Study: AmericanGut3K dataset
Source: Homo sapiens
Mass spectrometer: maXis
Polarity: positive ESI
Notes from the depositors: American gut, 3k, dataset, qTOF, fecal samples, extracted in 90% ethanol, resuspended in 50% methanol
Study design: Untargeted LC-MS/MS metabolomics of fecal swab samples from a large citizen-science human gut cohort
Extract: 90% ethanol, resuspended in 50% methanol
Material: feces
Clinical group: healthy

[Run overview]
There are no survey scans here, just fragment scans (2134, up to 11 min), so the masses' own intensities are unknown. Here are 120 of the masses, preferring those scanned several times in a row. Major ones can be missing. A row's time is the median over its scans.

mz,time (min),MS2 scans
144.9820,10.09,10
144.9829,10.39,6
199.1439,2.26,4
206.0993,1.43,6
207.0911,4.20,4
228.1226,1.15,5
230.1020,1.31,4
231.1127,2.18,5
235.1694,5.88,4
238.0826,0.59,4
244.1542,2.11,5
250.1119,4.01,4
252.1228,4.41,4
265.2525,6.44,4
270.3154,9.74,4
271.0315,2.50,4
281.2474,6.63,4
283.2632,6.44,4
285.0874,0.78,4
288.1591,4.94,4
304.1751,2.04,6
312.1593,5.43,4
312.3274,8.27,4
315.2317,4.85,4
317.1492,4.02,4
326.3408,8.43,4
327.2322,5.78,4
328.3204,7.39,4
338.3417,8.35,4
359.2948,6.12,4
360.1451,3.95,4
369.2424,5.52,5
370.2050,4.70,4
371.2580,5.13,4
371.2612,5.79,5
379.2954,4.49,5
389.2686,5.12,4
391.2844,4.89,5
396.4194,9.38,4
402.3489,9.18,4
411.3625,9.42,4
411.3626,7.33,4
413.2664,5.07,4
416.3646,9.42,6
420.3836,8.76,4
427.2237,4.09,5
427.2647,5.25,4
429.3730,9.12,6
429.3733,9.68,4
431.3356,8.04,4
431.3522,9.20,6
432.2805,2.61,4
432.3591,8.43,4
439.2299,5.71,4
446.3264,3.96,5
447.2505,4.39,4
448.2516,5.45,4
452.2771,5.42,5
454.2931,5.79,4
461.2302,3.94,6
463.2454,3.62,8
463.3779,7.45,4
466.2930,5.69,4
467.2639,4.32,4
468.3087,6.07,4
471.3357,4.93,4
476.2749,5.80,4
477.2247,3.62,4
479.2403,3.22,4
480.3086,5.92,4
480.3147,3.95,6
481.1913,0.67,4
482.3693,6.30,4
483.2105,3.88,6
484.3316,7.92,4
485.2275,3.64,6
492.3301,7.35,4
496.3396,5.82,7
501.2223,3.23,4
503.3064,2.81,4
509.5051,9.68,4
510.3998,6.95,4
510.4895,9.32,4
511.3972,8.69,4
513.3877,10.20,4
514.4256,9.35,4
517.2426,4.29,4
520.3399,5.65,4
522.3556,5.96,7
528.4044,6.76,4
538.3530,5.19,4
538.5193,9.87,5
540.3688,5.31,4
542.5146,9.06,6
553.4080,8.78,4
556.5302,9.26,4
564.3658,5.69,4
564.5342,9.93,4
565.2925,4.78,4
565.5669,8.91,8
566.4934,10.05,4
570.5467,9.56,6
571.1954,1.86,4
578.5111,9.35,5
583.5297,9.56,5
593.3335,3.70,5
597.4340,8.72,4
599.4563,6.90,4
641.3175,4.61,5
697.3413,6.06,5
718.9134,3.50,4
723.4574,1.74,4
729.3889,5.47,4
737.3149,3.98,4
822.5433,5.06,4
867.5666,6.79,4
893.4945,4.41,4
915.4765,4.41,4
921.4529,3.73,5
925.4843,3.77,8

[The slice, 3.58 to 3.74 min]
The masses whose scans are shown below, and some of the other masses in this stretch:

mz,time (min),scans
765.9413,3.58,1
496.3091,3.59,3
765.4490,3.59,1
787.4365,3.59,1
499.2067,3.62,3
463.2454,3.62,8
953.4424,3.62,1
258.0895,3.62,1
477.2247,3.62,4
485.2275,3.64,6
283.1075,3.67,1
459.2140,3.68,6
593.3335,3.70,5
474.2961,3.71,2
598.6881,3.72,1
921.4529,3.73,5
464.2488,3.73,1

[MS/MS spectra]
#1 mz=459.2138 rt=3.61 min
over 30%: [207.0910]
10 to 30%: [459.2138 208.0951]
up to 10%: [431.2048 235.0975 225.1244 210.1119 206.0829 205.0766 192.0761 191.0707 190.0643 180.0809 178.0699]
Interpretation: Tentatively CCCCc1nc(C)c(CC(=O)O)c(=O)n1Cc1ccc(-c2ccccc2-c2nn[nH]n2)cc1 (C25H26N6O3, [M+H]+). Estimated probability 0.51. Class: Benzene and substituted derivatives.
Fragment ions: 459.2138 = C25H27N6O3+ (precursor); 235.0975 = C14H11N4+; 210.1119 = C11H16NO3+; 207.0910 = C14H11N2+; 191.0707 = C11H11O3+; 190.0643 = C14H8N+; 180.0809 = C13H10N+
Possible structures for C25H26N6O3 [M+H]+ (probability): CCCCc1nc(C)c(CC(=O)O)c(=O)n1Cc1ccc(-c2ccccc2-c2nn[nH]n2)cc1 (51%); CC(O)CCC1=NC2(CCC(=O)C2)C(=O)N1Cc1ccc(-c2ccccc2-c2nn[nH]n2)cc1 (in silico) (3%); other (46%)

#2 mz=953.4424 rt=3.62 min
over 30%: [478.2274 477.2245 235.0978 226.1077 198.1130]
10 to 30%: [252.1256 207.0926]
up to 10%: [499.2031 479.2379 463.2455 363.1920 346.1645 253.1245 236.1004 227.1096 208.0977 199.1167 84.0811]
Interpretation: Best ion formula, uncertain: C50H57N12O8+. Another ion of the same compound would help confirm this. Estimated probability 0.71.
Fragment ions: 253.1245 = C6H17N6O5+; 252.1256 = C16H16N2O+•; 235.0978 = C14H11N4+

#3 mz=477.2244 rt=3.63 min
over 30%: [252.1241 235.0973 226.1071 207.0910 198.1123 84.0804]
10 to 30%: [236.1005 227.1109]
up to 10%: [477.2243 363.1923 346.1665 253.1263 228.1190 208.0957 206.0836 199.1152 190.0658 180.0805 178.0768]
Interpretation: C25H29N6O4+; most likely C25H28N6O4 as [M+H]+. No structure assigned. Estimated probability 0.83.
Fragment ions: 477.2243 = C25H29N6O4+ (precursor); 363.1923 = C20H23N6O+; 252.1241 = C14H14N5+; 235.0973 = C14H11N4+; 226.1071 = C11H16NO4+; 207.0910 = C14H11N2+; 198.1123 = C10H16NO3+; 180.0805 = C13H10N+; 84.0804 = C5H10N+
Possible structures for C25H28N6O4 [M+H]+ (probability): O=C(O)CCCC(=O)NC1(C(=O)NCc2ccc(-c3ccccc3-c3nn[nH]n3)cc2)CCCC1 (in silico) (13%); other (87%)

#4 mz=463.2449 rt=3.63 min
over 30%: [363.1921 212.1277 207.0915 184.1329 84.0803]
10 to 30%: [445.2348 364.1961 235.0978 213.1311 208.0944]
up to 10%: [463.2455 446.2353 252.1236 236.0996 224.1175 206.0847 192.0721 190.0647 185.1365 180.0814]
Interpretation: C25H31N6O3+; most likely C25H30N6O3 as [M+H]+. No structure assigned. Estimated probability 0.83.
Fragment ions: 463.2455 = C25H31N6O3+ (precursor); 445.2348 = C25H29N6O2+; 363.1921 = C20H23N6O+; 252.1236 = C14H14N5+; 235.0978 = C14H11N4+; 212.1277 = C11H18NO3+; 207.0915 = C14H11N2+; 190.0647 = C14H8N+; 184.1329 = C10H18NO2+; 84.0803 = C5H10N+

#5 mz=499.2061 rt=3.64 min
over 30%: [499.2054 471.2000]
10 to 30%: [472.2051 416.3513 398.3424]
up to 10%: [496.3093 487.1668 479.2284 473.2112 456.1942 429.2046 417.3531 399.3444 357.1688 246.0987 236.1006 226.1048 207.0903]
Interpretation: Elutes with scan 3, and the two masses fit one molecule, C25H28N6O4, as [M+H]+ there and [M+Na]+ here. So this ion is probably C25H28N6NaO4+.

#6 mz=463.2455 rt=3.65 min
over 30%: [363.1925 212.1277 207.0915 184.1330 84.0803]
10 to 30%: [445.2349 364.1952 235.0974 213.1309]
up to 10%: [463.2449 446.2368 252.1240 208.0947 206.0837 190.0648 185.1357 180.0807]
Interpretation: C25H31N6O3+; most likely C25H30N6O3 as [M+H]+. No structure assigned. A better scan would help confirm this. Estimated probability 0.78.
Fragment ions: 463.2449 = C25H31N6O3+ (precursor); 445.2349 = C25H29N6O2+; 363.1925 = C20H23N6O+; 252.1240 = C14H14N5+; 235.0974 = C14H11N4+; 212.1277 = C11H18NO3+; 207.0915 = C14H11N2+; 184.1330 = C10H18NO2+; 180.0807 = C13H10N+; 84.0803 = C5H10N+

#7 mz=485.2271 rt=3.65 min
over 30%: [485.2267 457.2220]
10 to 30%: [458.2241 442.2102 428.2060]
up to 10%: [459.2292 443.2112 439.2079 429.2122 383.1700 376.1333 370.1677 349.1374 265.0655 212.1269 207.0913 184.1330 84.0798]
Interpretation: Comes out with scan 4, and the two masses fit one molecule, C25H30N6O3, as [M+H]+ there and [M+Na]+ here. The ion is then C25H30N6NaO3+.

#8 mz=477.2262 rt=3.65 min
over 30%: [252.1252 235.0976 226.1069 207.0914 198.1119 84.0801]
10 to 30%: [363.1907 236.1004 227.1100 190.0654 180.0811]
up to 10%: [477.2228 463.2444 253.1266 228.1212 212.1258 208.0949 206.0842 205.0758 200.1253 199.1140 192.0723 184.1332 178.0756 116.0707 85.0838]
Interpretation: C25H29N6O4+; most likely C25H28N6O4 as [M+H]+. No structure assigned. Estimated probability 0.83.
Fragment ions: 477.2228 = C25H29N6O4+ (precursor); 363.1907 = C20H23N6O+; 252.1252 = C16H16N2O+•; 235.0976 = C14H11N4+; 226.1069 = C11H16NO4+; 207.0914 = C14H11N2+; 205.0758 = C14H9N2+; 198.1119 = C10H16NO3+; 190.0654 = C14H8N+; 184.1332 = C10H18NO2+; 180.0811 = C13H10N+; 116.0707 = C5H10NO2+; 84.0801 = C5H10N+
Possible structures for C25H28N6O4 [M+H]+ (probability): O=C(O)CCCC(=O)NC1(C(=O)NCc2ccc(-c3ccccc3-c3nn[nH]n3)cc2)CCCC1 (in silico) (13%); other (87%)

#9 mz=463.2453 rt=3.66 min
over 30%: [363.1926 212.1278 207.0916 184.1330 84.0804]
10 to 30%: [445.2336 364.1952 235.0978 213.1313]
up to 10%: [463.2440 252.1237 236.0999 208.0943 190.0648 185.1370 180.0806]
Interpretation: C25H31N6O3+; most likely C25H30N6O3 as [M+H]+. No structure assigned. Estimated probability 0.83.
Fragment ions: 463.2440 = C25H31N6O3+ (precursor); 445.2336 = C25H29N6O2+; 363.1926 = C20H23N6O+; 252.1237 = C14H14N5+; 235.0978 = C14H11N4+; 212.1278 = C11H18NO3+; 207.0916 = C14H11N2+; 184.1330 = C10H18NO2+; 84.0804 = C5H10N+

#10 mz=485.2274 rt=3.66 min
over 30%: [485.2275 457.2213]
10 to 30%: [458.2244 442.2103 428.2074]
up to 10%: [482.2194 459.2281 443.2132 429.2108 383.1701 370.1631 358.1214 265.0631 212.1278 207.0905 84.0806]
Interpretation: Comes out with scan 4, and the two masses fit one molecule, C25H30N6O3, as [M+H]+ there and [M+Na]+ here. That would make the ion C25H30N6NaO3+.

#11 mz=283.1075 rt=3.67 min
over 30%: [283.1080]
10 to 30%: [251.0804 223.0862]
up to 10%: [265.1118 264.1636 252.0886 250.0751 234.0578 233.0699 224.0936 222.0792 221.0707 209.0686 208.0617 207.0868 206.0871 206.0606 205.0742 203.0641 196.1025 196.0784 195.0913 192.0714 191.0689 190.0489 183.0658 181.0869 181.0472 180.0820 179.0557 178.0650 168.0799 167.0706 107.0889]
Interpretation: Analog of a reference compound (COc1ccc(C=C(C#N)c2cccnc2)cc1OC); mass difference +15.9949, +O. Formula C16H14N2O3, [M+H]+. The scaffold is a hypothesis.
Fragment ions: 283.1080 = C16H15N2O3+ (precursor); 252.0886 = C15H12N2O2+•; 251.0804 = C15H11N2O2+; 233.0699 = C15H9N2O+; 224.0936 = C14H12N2O+•; 223.0862 = C14H11N2O+; 222.0792 = C14H10N2O+•; 221.0707 = C14H9N2O+; 208.0617 = C13H8N2O+•; 195.0913 = C13H11N2+; 178.0650 = C13H8N+; 168.0799 = C12H10N+; 167.0706 = C9H11O3+

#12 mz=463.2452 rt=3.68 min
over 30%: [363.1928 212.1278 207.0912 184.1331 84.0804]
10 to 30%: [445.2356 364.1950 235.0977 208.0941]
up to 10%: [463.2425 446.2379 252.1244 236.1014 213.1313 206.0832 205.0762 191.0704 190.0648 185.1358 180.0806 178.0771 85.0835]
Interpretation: C25H31N6O3+; most likely C25H30N6O3 as [M+H]+. No structure assigned. Estimated probability 0.83.
Fragment ions: 463.2425 = C25H31N6O3+ (precursor); 445.2356 = C25H29N6O2+; 363.1928 = C20H23N6O+; 252.1244 = C14H14N5+; 235.0977 = C14H11N4+; 212.1278 = C11H18NO3+; 207.0912 = C14H11N2+; 191.0704 = C11H11O3+; 190.0648 = C14H8N+; 184.1331 = C10H18NO2+; 180.0806 = C13H10N+; 84.0804 = C5H10N+

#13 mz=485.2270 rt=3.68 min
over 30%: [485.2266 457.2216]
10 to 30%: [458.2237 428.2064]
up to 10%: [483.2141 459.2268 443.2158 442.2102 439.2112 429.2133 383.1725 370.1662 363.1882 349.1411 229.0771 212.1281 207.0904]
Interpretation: Comes out with scan 4, and together they fit one molecule, C25H30N6O3, as [M+H]+ there and [M+Na]+ here. So this ion is probably C25H30N6NaO3+.

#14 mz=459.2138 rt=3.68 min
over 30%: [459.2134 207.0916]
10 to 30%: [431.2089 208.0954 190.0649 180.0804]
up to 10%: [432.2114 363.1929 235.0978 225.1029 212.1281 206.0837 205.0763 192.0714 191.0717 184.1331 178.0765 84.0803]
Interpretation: Appears at about the same time as scan 3, and the two masses fit one molecule, C25H28N6O4, as [M+H]+ there and [M+H-H2O]+ here. That would make the ion C25H27N6O3+.
Fragment ions: 459.2134 = C25H27N6O3+ (precursor); 235.0978 = C14H11N4+; 212.1281 = C11H18NO3+; 207.0916 = C14H11N2+; 190.0649 = C14H8N+; 184.1331 = C10H18NO2+; 180.0804 = C13H10N+; 84.0803 = C5H10N+

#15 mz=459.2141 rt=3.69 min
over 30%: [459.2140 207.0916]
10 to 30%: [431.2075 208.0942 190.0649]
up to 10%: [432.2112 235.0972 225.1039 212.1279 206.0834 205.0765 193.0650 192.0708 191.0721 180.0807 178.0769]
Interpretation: Comes out with scan 3, and the two masses fit one molecule, C25H28N6O4, as [M+H]+ there and [M+H-H2O]+ here. The ion is then C25H27N6O3+.
Fragment ions: 459.2140 = C25H27N6O3+ (precursor); 235.0972 = C14H11N4+; 212.1279 = C11H18NO3+; 207.0916 = C14H11N2+; 190.0649 = C14H8N+; 180.0807 = C13H10N+

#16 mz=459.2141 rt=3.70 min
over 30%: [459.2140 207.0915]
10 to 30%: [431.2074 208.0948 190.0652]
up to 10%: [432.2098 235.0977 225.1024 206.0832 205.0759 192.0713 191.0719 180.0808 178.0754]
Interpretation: Appears at about the same time as scan 3, and together they fit one molecule, C25H28N6O4, as [M+H]+ there and [M+H-H2O]+ here. That would make the ion C25H27N6O3+.
Fragment ions: 459.2140 = C25H27N6O3+ (precursor); 235.0977 = C14H11N4+; 225.1024 = C14H13N2O+; 207.0915 = C14H11N2+; 190.0652 = C14H8N+; 180.0808 = C13H10N+

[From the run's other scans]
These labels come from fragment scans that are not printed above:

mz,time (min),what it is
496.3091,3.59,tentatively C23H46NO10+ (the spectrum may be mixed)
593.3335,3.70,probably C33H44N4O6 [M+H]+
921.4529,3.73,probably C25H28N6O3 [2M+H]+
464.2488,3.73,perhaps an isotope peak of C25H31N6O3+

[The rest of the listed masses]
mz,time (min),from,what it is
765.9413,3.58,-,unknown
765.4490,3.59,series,"likely an ethoxylated polymer, one of a series 44.026 Da apart in neutral mass"
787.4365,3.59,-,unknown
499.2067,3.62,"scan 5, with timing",probably [M+Na]+ of the molecule that gives 477.2247 (C25H28N6O4)
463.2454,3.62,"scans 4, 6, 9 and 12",probably C25H30N6O3 [M+H]+
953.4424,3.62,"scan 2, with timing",probably [2M+H]+ of the molecule that gives 477.2247 (C25H28N6O4)
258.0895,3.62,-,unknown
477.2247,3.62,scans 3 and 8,probably C25H28N6O4 [M+H]+
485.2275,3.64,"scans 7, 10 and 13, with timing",probably [M+Na]+ of the molecule that gives 463.2454 (C25H30N6O3)
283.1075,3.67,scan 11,probably C16H14N2O3 [M+H]+
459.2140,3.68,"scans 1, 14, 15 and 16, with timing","tentatively CCCCc1nc(C)c(CC(=O)O)c(=O)n1Cc1ccc(-c2ccccc2-c2nn[nH]n2)cc1, C25H26N6O3 [M+H]+, though it may just be [M+H-H2O]+ of the molecule that gives 477.2247 (C25H28N6O4)"
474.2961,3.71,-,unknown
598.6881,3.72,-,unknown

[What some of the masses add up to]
- At 3.62 min, 2 masses probably come from one molecule, C25H30N6O3: 463.2454 [M+H]+ and 485.2275 [M+Na]+.
- At 3.62 min, 3 masses probably come from one molecule, C25H28N6O4: 477.2247 [M+H]+, 499.2067 [M+Na]+ and 953.4424 [2M+H]+.